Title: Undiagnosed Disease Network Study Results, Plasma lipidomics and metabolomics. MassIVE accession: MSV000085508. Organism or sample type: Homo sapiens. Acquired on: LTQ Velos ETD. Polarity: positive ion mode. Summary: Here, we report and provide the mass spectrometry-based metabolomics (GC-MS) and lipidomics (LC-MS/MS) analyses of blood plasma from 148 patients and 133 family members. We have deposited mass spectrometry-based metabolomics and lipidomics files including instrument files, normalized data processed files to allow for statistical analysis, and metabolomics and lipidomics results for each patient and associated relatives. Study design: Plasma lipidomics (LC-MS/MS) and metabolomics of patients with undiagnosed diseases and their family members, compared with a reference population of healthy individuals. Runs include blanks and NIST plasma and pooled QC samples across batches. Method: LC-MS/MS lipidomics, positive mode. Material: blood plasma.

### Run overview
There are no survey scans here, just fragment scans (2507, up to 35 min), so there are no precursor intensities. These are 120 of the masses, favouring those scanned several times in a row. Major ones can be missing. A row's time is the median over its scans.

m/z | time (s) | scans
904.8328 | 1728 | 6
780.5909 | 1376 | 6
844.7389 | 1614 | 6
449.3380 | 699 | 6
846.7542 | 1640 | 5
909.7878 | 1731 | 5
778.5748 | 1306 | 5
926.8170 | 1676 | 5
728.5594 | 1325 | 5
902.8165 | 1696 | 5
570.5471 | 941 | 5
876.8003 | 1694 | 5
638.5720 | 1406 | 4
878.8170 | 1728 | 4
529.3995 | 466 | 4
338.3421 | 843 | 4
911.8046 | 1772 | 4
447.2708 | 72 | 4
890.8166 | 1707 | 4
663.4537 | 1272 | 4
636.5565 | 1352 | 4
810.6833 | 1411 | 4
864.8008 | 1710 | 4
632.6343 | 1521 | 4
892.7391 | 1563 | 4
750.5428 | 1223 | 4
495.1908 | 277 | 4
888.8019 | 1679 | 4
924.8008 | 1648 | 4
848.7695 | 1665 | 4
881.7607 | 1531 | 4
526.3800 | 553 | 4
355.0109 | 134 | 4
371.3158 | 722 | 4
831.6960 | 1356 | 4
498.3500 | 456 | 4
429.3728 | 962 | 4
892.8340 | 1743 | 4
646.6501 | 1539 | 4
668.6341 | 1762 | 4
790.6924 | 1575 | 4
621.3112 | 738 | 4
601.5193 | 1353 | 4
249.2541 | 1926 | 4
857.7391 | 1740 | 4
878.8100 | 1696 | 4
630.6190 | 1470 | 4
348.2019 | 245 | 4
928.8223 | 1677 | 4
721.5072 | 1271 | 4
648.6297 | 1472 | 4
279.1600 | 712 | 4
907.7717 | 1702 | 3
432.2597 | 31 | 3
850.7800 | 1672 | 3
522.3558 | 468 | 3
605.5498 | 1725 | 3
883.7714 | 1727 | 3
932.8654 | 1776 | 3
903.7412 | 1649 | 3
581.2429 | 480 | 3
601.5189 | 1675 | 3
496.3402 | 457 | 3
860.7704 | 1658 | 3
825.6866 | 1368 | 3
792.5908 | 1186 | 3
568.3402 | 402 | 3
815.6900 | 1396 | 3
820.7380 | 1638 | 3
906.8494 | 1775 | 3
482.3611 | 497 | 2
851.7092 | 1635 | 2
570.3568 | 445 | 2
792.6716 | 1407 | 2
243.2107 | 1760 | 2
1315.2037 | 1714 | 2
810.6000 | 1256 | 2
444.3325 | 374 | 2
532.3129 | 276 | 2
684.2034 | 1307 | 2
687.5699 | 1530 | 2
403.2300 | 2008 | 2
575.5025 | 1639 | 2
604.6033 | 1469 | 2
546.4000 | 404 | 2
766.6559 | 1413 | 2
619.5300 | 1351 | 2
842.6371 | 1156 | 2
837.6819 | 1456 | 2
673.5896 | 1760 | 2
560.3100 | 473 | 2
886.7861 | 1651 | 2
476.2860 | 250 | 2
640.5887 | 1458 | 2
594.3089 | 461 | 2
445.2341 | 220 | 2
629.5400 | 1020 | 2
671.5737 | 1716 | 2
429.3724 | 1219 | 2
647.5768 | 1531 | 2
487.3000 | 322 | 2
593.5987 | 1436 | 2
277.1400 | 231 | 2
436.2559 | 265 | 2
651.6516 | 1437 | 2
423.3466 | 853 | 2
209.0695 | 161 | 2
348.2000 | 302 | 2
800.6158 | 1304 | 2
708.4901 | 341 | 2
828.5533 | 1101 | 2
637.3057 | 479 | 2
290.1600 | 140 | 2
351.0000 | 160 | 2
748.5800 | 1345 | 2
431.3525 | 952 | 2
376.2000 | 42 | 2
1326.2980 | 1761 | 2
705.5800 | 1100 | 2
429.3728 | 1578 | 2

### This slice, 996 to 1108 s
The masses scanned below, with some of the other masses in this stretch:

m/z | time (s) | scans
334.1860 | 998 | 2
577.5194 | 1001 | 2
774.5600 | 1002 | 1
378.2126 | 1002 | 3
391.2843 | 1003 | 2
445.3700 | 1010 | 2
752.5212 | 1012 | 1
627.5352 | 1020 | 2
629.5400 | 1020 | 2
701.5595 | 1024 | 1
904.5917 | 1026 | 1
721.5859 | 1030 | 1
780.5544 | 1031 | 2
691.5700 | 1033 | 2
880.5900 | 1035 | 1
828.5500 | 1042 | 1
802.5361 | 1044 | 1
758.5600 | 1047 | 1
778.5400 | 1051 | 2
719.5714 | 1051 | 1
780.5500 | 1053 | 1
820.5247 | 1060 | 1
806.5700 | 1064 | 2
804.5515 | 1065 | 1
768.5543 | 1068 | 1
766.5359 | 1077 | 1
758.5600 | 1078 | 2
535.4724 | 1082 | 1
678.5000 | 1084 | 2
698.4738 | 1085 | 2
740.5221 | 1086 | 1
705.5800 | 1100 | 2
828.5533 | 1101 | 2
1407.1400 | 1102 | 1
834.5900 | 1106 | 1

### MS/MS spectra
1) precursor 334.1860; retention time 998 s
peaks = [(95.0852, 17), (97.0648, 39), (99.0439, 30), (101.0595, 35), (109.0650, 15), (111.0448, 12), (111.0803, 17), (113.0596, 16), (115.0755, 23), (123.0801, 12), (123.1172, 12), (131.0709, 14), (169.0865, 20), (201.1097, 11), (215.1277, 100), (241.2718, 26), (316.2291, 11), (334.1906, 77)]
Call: Tentative composition C15H28NO7+. This spectrum alone may not be enough to confirm it. Confidence 0.81.

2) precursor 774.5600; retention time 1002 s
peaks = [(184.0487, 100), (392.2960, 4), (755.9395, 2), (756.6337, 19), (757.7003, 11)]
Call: Tentatively the lipid PS 36:0 (C42H82NO10P, [M+H-H2O]+). This scan alone may not settle the call. Confidence 0.65.

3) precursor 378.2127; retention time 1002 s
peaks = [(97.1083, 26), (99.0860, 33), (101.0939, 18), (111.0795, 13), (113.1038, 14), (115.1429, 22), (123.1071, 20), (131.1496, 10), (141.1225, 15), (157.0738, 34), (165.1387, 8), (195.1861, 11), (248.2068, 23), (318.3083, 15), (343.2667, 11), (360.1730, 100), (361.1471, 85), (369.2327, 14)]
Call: Fragments with one fitting formula: 165.1387 C10H17N2+. Formula: undetermined. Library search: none.

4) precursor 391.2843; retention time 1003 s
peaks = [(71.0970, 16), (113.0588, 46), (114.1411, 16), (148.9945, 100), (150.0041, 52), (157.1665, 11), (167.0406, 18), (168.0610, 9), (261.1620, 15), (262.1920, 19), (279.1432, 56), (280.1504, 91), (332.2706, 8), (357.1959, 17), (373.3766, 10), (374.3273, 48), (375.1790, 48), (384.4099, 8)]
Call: Tentative composition C24H39O4+. Some main peaks are unassigned, so the spectrum may be mixed.

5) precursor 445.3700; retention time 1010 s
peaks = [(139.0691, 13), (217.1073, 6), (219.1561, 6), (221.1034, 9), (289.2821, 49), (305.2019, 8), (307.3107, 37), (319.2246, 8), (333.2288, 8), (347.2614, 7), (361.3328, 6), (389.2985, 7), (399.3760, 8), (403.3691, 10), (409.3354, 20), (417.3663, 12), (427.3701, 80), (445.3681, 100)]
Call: Composition C29H49O3+; not identified further. This scan alone may not settle the call. Some main peaks are unassigned, so the spectrum may be mixed.

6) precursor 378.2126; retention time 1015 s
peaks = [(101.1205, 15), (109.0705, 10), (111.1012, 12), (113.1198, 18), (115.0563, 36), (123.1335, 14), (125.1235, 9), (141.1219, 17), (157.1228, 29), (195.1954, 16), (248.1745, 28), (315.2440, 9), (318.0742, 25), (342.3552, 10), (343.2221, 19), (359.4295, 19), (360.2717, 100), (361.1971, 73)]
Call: Fragments with one fitting formula: 157.1228 C9H17O2+. Formula: undetermined. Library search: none.

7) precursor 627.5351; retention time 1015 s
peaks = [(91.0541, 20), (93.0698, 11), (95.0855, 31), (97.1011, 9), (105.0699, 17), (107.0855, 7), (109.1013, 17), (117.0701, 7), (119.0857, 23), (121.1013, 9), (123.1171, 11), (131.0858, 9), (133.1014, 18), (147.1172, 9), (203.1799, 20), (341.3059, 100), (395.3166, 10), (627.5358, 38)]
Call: Fragment formulas: 341.3059 C21H41O3+, 95.0855 C7H11+. Tentative composition C41H71O4+.

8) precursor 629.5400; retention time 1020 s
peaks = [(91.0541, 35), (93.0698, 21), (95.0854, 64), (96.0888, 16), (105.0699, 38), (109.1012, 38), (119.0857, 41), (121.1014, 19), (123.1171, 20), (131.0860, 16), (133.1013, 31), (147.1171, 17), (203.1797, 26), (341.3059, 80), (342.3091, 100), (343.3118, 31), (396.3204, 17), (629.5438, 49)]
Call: Fragments with one fitting formula: 119.0857 C9H11+, 109.1012 C8H13+, 105.0699 C8H9+, 95.0854 C7H11+, 91.0541 C7H7+. Commonly read as 91.0541 (benzyl or tropylium), though other structures fit. Formula: undetermined. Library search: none.

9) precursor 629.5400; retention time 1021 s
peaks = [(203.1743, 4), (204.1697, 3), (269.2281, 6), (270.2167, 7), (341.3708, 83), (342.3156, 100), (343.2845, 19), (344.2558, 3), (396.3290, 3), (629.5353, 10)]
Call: Tentative composition C41H71O4+. What was isolated is the M+2 isotope of that ion.

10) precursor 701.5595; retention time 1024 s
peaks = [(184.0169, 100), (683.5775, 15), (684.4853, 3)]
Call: Likely the lipid SM 34:2;O2 (C39H77N2O6P, [M+H]+). This scan alone may not settle the call. Confidence 0.76.

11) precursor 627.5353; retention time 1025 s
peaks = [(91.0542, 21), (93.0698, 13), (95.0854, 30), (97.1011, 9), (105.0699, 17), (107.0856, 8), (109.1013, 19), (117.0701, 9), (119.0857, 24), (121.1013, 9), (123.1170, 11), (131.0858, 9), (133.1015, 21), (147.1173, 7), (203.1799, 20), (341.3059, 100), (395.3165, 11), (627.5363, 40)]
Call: Fragments: 341.3059 C21H41O3+, 133.1015 C10H13+, 119.0857 C9H11+, 95.0854 C7H11+. Tentative composition C41H71O4+.

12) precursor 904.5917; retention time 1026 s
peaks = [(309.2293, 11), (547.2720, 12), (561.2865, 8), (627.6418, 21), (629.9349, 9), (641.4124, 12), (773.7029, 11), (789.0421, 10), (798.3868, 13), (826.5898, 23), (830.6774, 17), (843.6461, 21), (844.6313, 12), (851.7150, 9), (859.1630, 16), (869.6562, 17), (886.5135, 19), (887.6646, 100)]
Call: Tentative composition C47H87NO13P+.

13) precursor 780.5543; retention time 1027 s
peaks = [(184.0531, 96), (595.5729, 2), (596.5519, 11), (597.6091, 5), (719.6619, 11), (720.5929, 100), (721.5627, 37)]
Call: Tentative composition C44H79NO8P+.

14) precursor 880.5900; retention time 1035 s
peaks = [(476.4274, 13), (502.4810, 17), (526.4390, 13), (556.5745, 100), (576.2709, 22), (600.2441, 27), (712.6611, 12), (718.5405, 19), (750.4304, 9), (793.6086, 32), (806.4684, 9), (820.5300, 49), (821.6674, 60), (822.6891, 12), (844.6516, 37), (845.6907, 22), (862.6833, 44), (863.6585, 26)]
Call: Losses from the precursor: C6H10O5 to 718.5405. Assigned product ions: 820.5300 C42H79NO12P+, 718.5405 C39H77NO8P+, 502.4810 C30H64NO4+. Tentative composition C45H87NO13P+.

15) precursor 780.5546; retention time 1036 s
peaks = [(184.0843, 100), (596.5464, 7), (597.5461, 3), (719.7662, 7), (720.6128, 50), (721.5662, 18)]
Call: Tentative composition C44H79NO8P+.

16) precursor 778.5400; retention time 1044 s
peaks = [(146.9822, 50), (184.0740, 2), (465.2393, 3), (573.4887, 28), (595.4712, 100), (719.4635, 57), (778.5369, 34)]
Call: Fragment formulas: 719.4635 C39H69NaO8P+, 146.9822 C2H5NaO4P+. Tentative composition C42H78NNaO8P+. Confidence 0.51. Class: Glycerophospholipids.

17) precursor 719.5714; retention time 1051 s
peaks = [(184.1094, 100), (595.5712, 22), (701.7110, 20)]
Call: Likely the lipid SM 34:1;O3 (C39H79N2O7P, [M+H]+). This scan alone may not settle the call. Confidence 0.75.

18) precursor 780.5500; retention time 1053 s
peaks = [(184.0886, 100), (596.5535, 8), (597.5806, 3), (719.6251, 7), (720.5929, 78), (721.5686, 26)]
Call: Tentative composition C44H79NO8P+. This scan alone may not settle the call.

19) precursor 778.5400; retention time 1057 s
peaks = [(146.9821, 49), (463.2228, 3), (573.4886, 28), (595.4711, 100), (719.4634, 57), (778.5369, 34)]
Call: Fragment formulas: 719.4634 C39H69NaO8P+, 146.9821 C2H5NaO4P+. Tentative composition C42H78NNaO8P+. Confidence 0.51. Class: Glycerophospholipids.

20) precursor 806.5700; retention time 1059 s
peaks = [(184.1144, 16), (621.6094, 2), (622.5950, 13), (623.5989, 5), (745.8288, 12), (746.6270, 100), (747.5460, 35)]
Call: Tentative composition C46H81NO8P+. This scan alone may not settle the call. Some main peaks are unassigned, so the spectrum may be mixed.

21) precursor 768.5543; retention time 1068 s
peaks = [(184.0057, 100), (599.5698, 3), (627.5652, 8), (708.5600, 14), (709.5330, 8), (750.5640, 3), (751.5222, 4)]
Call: Tentative composition C43H79NO8P+. This scan alone may not settle the call.

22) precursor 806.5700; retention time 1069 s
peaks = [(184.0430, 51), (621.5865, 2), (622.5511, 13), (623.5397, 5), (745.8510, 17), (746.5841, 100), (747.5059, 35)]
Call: Likely the lipid PC 38:6 (C46H80NO8P, [M+H]+). Confidence 0.74.

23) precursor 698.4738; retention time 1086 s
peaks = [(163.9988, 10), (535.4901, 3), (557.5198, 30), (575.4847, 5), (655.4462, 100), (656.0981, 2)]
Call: Composition C36H70NNaO8P+; not identified further. This scan alone may not settle the call. Some main peaks are unassigned, so the spectrum may be mixed.

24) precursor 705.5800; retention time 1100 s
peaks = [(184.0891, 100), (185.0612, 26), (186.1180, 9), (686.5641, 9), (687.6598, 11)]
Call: Tentative composition C40H82O7P+. This scan alone may not settle the call. Confidence 0.71.

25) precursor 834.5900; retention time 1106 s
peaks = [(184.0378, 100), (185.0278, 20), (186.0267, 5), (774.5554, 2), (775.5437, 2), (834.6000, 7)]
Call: Tentatively the lipid PC 40:7 (C48H82NO8P, [M+H]+). What was isolated is the M+2 isotope of that ion. Confidence 0.57.

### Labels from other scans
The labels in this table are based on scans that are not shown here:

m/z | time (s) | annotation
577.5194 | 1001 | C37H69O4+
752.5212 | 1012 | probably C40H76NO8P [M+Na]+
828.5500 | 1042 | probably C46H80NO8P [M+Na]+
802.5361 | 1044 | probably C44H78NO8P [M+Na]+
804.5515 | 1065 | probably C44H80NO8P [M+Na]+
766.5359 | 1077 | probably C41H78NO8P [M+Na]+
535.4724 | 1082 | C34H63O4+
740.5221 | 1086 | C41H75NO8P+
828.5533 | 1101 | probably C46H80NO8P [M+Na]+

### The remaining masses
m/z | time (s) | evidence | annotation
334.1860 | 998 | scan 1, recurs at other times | tentatively C15H28NO7+ (perhaps background, or a peak's tail)
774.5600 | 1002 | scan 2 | tentatively PS 36:0, C42H82NO10P [M+H-H2O]+
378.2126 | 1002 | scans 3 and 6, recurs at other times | unknown (perhaps background, or a peak's tail)
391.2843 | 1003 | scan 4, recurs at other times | tentatively C24H39O4+ (the spectrum may be mixed) (perhaps background, or a peak's tail)
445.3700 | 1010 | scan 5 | probably C29H49O3+ (the spectrum may be mixed)
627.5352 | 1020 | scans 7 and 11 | tentatively C41H71O4+
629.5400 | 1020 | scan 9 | perhaps an isotope peak of C41H71O4+
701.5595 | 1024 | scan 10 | likely SM 34:2;O2, C39H77N2O6P [M+H]+
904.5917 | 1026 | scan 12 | tentatively C47H87NO13P+
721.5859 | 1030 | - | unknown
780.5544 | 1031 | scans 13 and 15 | tentatively C44H79NO8P+
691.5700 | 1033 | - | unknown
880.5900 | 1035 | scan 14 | tentatively C45H87NO13P+
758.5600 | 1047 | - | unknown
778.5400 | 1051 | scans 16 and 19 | tentatively C42H78NNaO8P+
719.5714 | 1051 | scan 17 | likely SM 34:1;O3, C39H79N2O7P [M+H]+
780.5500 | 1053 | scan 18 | tentatively C44H79NO8P+
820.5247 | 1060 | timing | probably [M+K]+ of the molecule that gives 804.5515 (C44H80NO8P)
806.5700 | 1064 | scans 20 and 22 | likely PC 38:6, C46H80NO8P [M+H]+
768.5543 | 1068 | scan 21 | tentatively C43H79NO8P+
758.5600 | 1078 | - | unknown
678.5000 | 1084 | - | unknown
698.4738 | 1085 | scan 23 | probably C36H70NNaO8P+ (the spectrum may be mixed)
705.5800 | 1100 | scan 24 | tentatively C40H82O7P+
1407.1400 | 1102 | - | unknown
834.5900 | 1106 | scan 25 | perhaps an isotope peak of C48H83NO8P+

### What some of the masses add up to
- At 1065 s, 2 masses probably come from one molecule, C44H80NO8P: 804.5515 [M+Na]+ and 820.5247 [M+K]+.